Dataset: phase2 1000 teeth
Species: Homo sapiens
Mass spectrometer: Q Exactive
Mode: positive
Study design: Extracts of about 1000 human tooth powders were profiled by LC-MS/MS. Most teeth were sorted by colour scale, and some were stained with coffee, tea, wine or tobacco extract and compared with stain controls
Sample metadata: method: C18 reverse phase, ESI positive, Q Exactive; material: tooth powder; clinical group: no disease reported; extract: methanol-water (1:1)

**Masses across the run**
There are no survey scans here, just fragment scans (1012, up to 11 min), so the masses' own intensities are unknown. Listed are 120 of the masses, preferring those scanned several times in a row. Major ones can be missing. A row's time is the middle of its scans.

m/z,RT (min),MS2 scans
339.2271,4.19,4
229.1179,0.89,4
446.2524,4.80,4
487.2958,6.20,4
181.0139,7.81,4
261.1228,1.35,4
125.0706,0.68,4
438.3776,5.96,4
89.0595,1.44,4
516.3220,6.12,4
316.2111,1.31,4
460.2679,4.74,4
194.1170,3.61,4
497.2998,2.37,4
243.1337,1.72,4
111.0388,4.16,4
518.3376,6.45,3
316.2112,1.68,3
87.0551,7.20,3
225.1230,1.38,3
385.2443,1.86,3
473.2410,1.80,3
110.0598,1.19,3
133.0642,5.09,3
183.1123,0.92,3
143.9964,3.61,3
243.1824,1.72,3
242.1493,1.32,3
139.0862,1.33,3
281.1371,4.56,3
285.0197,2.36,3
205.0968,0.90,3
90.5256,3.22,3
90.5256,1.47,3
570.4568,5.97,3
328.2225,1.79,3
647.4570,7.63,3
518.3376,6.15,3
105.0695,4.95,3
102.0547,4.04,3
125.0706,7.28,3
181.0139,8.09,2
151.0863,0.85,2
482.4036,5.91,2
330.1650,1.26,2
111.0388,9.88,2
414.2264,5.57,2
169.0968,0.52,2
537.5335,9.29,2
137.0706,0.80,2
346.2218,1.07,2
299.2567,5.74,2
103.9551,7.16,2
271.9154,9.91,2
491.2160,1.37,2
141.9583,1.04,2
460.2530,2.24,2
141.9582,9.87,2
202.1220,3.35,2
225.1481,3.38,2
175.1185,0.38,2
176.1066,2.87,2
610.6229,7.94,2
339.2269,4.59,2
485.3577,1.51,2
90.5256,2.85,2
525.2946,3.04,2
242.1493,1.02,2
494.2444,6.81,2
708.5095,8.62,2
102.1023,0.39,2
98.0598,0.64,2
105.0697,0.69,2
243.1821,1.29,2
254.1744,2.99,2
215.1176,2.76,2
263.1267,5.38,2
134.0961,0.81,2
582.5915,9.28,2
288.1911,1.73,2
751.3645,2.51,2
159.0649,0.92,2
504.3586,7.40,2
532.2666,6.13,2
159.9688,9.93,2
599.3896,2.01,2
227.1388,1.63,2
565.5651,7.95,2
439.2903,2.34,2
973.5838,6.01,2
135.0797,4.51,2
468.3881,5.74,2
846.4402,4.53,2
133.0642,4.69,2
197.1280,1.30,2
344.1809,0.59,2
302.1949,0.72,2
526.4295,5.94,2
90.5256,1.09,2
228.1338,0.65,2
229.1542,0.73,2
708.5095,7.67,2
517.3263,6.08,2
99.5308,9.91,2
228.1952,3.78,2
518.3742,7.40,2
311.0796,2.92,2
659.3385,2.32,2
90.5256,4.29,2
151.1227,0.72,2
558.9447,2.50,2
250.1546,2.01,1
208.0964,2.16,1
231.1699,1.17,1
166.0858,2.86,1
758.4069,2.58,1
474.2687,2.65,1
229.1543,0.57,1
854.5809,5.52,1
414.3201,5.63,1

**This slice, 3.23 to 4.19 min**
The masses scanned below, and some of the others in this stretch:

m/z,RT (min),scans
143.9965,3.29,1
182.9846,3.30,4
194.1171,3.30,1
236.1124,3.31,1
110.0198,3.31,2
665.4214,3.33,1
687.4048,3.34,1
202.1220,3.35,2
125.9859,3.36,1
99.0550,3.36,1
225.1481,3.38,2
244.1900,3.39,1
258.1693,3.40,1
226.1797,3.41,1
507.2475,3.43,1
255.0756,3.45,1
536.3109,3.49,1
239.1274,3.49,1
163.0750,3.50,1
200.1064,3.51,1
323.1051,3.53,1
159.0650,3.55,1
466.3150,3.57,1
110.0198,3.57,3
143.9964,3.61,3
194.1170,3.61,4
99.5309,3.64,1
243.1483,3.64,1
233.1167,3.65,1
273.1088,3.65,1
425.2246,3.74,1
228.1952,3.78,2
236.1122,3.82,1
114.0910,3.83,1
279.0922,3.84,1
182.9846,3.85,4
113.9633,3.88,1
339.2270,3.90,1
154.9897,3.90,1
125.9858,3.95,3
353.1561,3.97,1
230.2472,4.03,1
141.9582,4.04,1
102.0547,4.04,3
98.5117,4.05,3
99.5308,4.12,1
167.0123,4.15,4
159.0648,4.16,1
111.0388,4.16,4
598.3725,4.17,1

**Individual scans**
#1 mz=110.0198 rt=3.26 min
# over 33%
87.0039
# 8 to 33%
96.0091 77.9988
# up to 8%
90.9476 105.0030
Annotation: Likely inorganic or metal-containing ion. Confidence 0.92.

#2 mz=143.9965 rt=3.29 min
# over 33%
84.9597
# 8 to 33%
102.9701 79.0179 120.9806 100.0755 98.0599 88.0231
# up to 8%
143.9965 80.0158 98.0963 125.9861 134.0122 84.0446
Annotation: Likely calcium adduct ion: CaC3H6NO3+. Confidence 0.58.

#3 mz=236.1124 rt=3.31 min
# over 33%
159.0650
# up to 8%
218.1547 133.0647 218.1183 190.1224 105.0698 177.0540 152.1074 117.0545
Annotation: Likely triacetin, CC(=O)OCC(COC(C)=O)OC(C)=O (C9H14O6, [M+NH4]+). Confidence 0.80.
Annotated peaks:
- 159.0650 C7H11O4+ (C2H7NO2 lost)
Possible structures for C9H14O6 [M+NH4]+ (probability):
- triacetin, CC(=O)OCC(COC(C)=O)OC(C)=O: 80%
- 1,1-diacetyloxypropan-2-yl acetate, CC(=O)OC(C)C(OC(C)=O)OC(C)=O: 4%
- something else: 16%

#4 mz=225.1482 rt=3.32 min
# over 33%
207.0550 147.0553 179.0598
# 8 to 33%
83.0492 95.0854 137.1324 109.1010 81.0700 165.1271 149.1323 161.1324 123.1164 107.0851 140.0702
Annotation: C13H21O3+; most likely C13H20O3 as [M+H]+. No structure assigned.

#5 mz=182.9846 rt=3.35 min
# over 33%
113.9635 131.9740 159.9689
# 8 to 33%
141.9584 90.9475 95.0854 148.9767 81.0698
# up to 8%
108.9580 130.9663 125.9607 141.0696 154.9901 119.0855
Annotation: Likely inorganic or metal-containing ion. Confidence 0.80.

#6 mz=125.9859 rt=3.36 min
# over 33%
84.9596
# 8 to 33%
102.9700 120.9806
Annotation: Likely calcium adduct ion: CaC3H4NO2+. Confidence 0.65.

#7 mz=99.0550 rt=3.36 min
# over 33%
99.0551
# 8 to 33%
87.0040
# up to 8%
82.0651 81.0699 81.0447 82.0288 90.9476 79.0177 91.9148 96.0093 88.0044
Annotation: Best ion formula, uncertain: C4H7N2O+.

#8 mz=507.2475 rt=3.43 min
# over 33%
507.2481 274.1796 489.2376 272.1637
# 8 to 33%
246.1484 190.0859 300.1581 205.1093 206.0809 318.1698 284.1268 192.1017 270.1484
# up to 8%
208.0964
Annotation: C29H35N2O6+; most likely C29H34N2O6 as [M+H]+. No structure assigned. Confidence 0.84.
Annotated peaks:
- 190.0859 C11H12NO2+
- 192.1017 C11H14NO2+
- 205.1093 C12H15NO2+•
- 206.0809 C11H12NO3+
- 208.0964 C11H14NO3+
- 246.1484 C15H20NO2+
- 270.1484 C17H20NO2+
- 272.1637 C17H22NO2+
- 274.1796 C17H24NO2+
- 284.1268 C17H18NO3+
- 300.1581 C18H22NO3+
- 318.1698 C18H24NO4+
- 489.2376 C29H33N2O5+ (H2O lost)
- 507.2481 precursor

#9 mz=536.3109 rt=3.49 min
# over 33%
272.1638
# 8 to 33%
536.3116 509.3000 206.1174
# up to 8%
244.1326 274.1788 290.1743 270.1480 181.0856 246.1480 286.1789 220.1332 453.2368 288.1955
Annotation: Best ion formula, uncertain: C31H42N3O5+. Confidence 0.80.
Annotated peaks:
- 181.0856 C10H13O3+
- 206.1174 C12H16NO2+
- 244.1326 C15H18NO2+
- 246.1480 C15H20NO2+
- 270.1480 C17H20NO2+
- 272.1638 C17H22NO2+
- 274.1788 C17H24NO2+
- 290.1743 C17H24NO3+
- 509.3000 C30H41N2O5+ (HCN lost)
- 536.3116 precursor

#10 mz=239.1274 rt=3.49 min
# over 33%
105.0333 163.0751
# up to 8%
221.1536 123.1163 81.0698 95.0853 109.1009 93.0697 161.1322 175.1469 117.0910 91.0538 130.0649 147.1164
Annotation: Ranked ion formulas (unconfirmed): C13H19O4+, score 0.62. If right, neutral C13H18O4, [M+H]+. Under C13H19O4+: fragment formulas: 163.0751 C10H11O2+, 123.1163 C9H15+, 109.1009 C8H13+, 105.0333 C7H5O+, 95.0853 C7H11+, 81.0698 C6H9+.

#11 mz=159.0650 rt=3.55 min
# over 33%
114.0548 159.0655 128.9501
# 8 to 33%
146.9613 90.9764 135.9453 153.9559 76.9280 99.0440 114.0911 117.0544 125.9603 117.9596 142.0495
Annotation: Likely inorganic or metal-containing ion. This scan alone may not settle the call. Confidence 0.78.

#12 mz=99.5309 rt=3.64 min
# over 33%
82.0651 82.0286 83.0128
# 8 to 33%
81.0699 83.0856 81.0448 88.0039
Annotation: No confident match or formula.

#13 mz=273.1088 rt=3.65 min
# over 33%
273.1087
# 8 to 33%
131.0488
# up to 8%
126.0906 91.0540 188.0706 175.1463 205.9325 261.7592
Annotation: Best ion formula, uncertain: C14H18NaO4+. Confidence 0.80.
Annotated peaks:
- 91.0540 C7H7+
- 131.0488 C9H7O+
- 273.1087 precursor
Possible structures for C14H18O4 [M+Na]+ (probability):
- 5-[(2,2-dimethyl-1,3-dioxan-5-yl)methyl]-1,3-benzodioxole, CC1(C)OCC(Cc2ccc3c(c2)OCO3)CO1: 12%
- something else: 88%

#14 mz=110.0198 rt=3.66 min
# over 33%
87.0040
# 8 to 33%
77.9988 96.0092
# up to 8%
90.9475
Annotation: Likely inorganic or metal-containing ion. This scan alone may not settle the call. Confidence 0.90.

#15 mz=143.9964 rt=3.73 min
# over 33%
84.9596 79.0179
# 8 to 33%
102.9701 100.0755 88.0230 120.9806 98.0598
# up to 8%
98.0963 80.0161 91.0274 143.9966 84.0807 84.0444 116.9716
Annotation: Likely calcium adduct ion: CaC3H6NO3+. Confidence 0.58.

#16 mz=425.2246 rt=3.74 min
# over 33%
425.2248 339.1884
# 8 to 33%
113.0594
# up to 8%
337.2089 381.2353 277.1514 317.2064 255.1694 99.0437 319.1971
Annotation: C19H34N2NaO7+; most likely C19H34N2O7 as [M+Na]+. No structure assigned. Confidence 0.88. Class: Carboxylic acids and derivatives.
Annotated peaks:
- 113.0594 C6H9O2+
- 277.1514 C13H22N2NaO3+
- 337.2089 C16H30N2NaO4+ (C3H4O3 lost)
- 339.1884 C15H28N2NaO5+ (C4H6O2 lost)
- 381.2353 C18H34N2NaO5+ (CO2 lost)
- 425.2248 precursor
Possible structures for C19H34N2O7 [M+Na]+ (probability):
- C=C(C)C(=O)OCCOC(=O)NCC(C)(C)CC(C)CCNC(=O)OCCO: 11%
- C=C(C)C(=O)OCCOC(=O)NCCC(C)CC(C)(C)CNC(=O)OCCO: 9%
- C=C(C)C(=O)OCCOC(=O)NCC(C)CC(C)(C)CCNC(=O)OCCO (in silico): 7%
- C=C(C)C(=O)OCCOC(=O)NCCC(C)(C)CC(C)CNC(=O)OCCO (in silico): 6%
- something else: 67%

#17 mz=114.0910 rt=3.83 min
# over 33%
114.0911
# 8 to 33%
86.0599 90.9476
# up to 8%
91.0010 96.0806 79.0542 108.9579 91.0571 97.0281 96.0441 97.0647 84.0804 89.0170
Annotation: Likely Caprolactam, OC1=NCCCCC1 (C6H11NO, [M+H]+).

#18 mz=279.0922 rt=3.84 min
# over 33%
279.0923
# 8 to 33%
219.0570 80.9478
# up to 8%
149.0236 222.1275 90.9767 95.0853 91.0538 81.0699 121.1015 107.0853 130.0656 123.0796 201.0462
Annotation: Composition C18H16OP+; not identified further.

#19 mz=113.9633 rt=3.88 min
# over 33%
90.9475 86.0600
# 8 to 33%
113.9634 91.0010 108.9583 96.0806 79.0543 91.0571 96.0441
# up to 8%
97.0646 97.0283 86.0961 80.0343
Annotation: Not annotated.

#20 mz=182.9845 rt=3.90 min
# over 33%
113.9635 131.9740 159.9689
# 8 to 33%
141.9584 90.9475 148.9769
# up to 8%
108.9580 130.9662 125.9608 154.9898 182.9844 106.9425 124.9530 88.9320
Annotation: Likely inorganic or metal-containing ion. Confidence 0.80.

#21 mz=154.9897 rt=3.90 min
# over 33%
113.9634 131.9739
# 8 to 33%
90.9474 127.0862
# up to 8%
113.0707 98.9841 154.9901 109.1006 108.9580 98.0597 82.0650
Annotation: Likely inorganic or metal-containing ion. Confidence 0.80.

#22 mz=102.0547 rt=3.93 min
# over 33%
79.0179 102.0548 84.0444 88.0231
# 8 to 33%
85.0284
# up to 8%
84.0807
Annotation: C4H8NO2+; most likely C4H7NO2 as [M+H]+. No structure assigned.

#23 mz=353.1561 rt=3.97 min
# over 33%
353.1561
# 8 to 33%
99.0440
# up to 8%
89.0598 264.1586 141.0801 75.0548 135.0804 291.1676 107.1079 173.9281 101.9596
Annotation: Best ion formula, uncertain: C16H26NaO7+.

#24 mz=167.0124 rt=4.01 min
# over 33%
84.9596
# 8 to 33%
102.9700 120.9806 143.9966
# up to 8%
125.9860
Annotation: Likely inorganic or metal-containing ion. Confidence 0.80.

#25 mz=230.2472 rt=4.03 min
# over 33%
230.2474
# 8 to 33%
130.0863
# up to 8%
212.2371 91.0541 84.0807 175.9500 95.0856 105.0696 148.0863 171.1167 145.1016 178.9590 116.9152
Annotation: Best ion formula, uncertain: C14H32NO+.

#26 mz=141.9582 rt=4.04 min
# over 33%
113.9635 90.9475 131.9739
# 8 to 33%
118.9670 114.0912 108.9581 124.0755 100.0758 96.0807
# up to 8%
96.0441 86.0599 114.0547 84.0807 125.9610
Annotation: Likely iron adduct ion: FeC3H4NO2+. Confidence 0.97.

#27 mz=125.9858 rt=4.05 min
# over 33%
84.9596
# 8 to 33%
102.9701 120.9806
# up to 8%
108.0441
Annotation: Likely calcium adduct ion: CaC3H4NO2+. Confidence 0.65.

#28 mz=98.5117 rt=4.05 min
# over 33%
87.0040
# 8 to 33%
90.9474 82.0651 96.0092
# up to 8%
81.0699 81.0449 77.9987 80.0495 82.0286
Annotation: Unknown.

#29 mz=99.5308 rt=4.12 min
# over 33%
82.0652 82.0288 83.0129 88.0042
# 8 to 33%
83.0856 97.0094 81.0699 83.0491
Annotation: No annotation.

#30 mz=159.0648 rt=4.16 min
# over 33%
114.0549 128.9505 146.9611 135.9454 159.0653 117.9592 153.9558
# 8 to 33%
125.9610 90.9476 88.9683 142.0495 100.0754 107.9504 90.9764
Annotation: Likely inorganic or metal-containing ion. Confidence 0.80.

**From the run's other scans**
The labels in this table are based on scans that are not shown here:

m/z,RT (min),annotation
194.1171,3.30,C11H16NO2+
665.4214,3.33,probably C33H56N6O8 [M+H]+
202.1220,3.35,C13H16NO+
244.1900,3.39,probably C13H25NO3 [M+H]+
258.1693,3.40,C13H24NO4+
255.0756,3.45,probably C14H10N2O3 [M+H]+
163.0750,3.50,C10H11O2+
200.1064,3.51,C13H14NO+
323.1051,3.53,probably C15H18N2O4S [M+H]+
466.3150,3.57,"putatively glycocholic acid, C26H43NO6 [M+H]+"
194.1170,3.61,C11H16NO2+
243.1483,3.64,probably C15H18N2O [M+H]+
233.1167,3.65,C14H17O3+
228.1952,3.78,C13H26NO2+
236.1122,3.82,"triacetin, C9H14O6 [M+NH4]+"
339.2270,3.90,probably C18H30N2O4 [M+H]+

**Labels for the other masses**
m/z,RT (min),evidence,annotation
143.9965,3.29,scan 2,probably a calcium adduct ion
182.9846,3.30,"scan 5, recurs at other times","probably an inorganic or metal-containing ion (perhaps background, or a peak's tail)"
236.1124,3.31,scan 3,"likely triacetin, C9H14O6 [M+NH4]+"
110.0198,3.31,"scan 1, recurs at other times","probably an inorganic or metal-containing ion (perhaps background, or a peak's tail)"
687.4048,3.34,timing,probably [M+Na]+ of the molecule that gives 665.4214 (C33H56N6O8)
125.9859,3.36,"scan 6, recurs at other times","probably a calcium adduct ion (perhaps background, or a peak's tail)"
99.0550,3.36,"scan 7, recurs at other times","tentatively C4H7N2O+ (perhaps background, or a peak's tail)"
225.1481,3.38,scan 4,probably C13H20O3 [M+H]+
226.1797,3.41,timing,probably [M+H-H2O]+ of the molecule that gives 244.1900 (C13H25NO3)
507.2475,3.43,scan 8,probably C29H34N2O6 [M+H]+
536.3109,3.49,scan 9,tentatively C31H42N3O5+
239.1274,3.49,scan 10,no label
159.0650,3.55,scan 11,probably an inorganic or metal-containing ion
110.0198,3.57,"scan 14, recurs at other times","probably an inorganic or metal-containing ion (perhaps background, or a peak's tail)"
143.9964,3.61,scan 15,probably a calcium adduct ion
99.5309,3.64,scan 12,no label
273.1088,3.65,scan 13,tentatively C14H18NaO4+
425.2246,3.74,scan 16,probably C19H34N2O7 [M+Na]+
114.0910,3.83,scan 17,"likely Caprolactam, C6H11NO [M+H]+, usually a lab contaminant"
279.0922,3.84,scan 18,probably C18H16OP+
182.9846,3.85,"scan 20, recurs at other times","probably an inorganic or metal-containing ion (perhaps background, or a peak's tail)"
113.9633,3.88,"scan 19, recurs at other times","no label (perhaps background, or a peak's tail)"
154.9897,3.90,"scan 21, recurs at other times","probably an inorganic or metal-containing ion (perhaps background, or a peak's tail)"
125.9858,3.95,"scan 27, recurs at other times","probably a calcium adduct ion (perhaps background, or a peak's tail)"
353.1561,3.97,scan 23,tentatively C16H26NaO7+
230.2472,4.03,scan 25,tentatively C14H32NO+
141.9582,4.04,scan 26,probably an iron adduct ion
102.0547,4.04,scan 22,probably C4H7NO2 [M+H]+
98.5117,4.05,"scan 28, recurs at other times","no label (perhaps background, or a peak's tail)"
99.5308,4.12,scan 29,no label
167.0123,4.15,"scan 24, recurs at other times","probably an inorganic or metal-containing ion (perhaps background, or a peak's tail)"
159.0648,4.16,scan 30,probably an inorganic or metal-containing ion
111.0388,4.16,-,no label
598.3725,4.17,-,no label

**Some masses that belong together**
- At 3.33 min, 2 masses probably come from one molecule, C33H56N6O8: 665.4214 [M+H]+ and 687.4048 [M+Na]+.
- At 3.39 min, 2 masses probably come from one molecule, C13H25NO3: 244.1900 [M+H]+ and 226.1797 [M+H-H2O]+.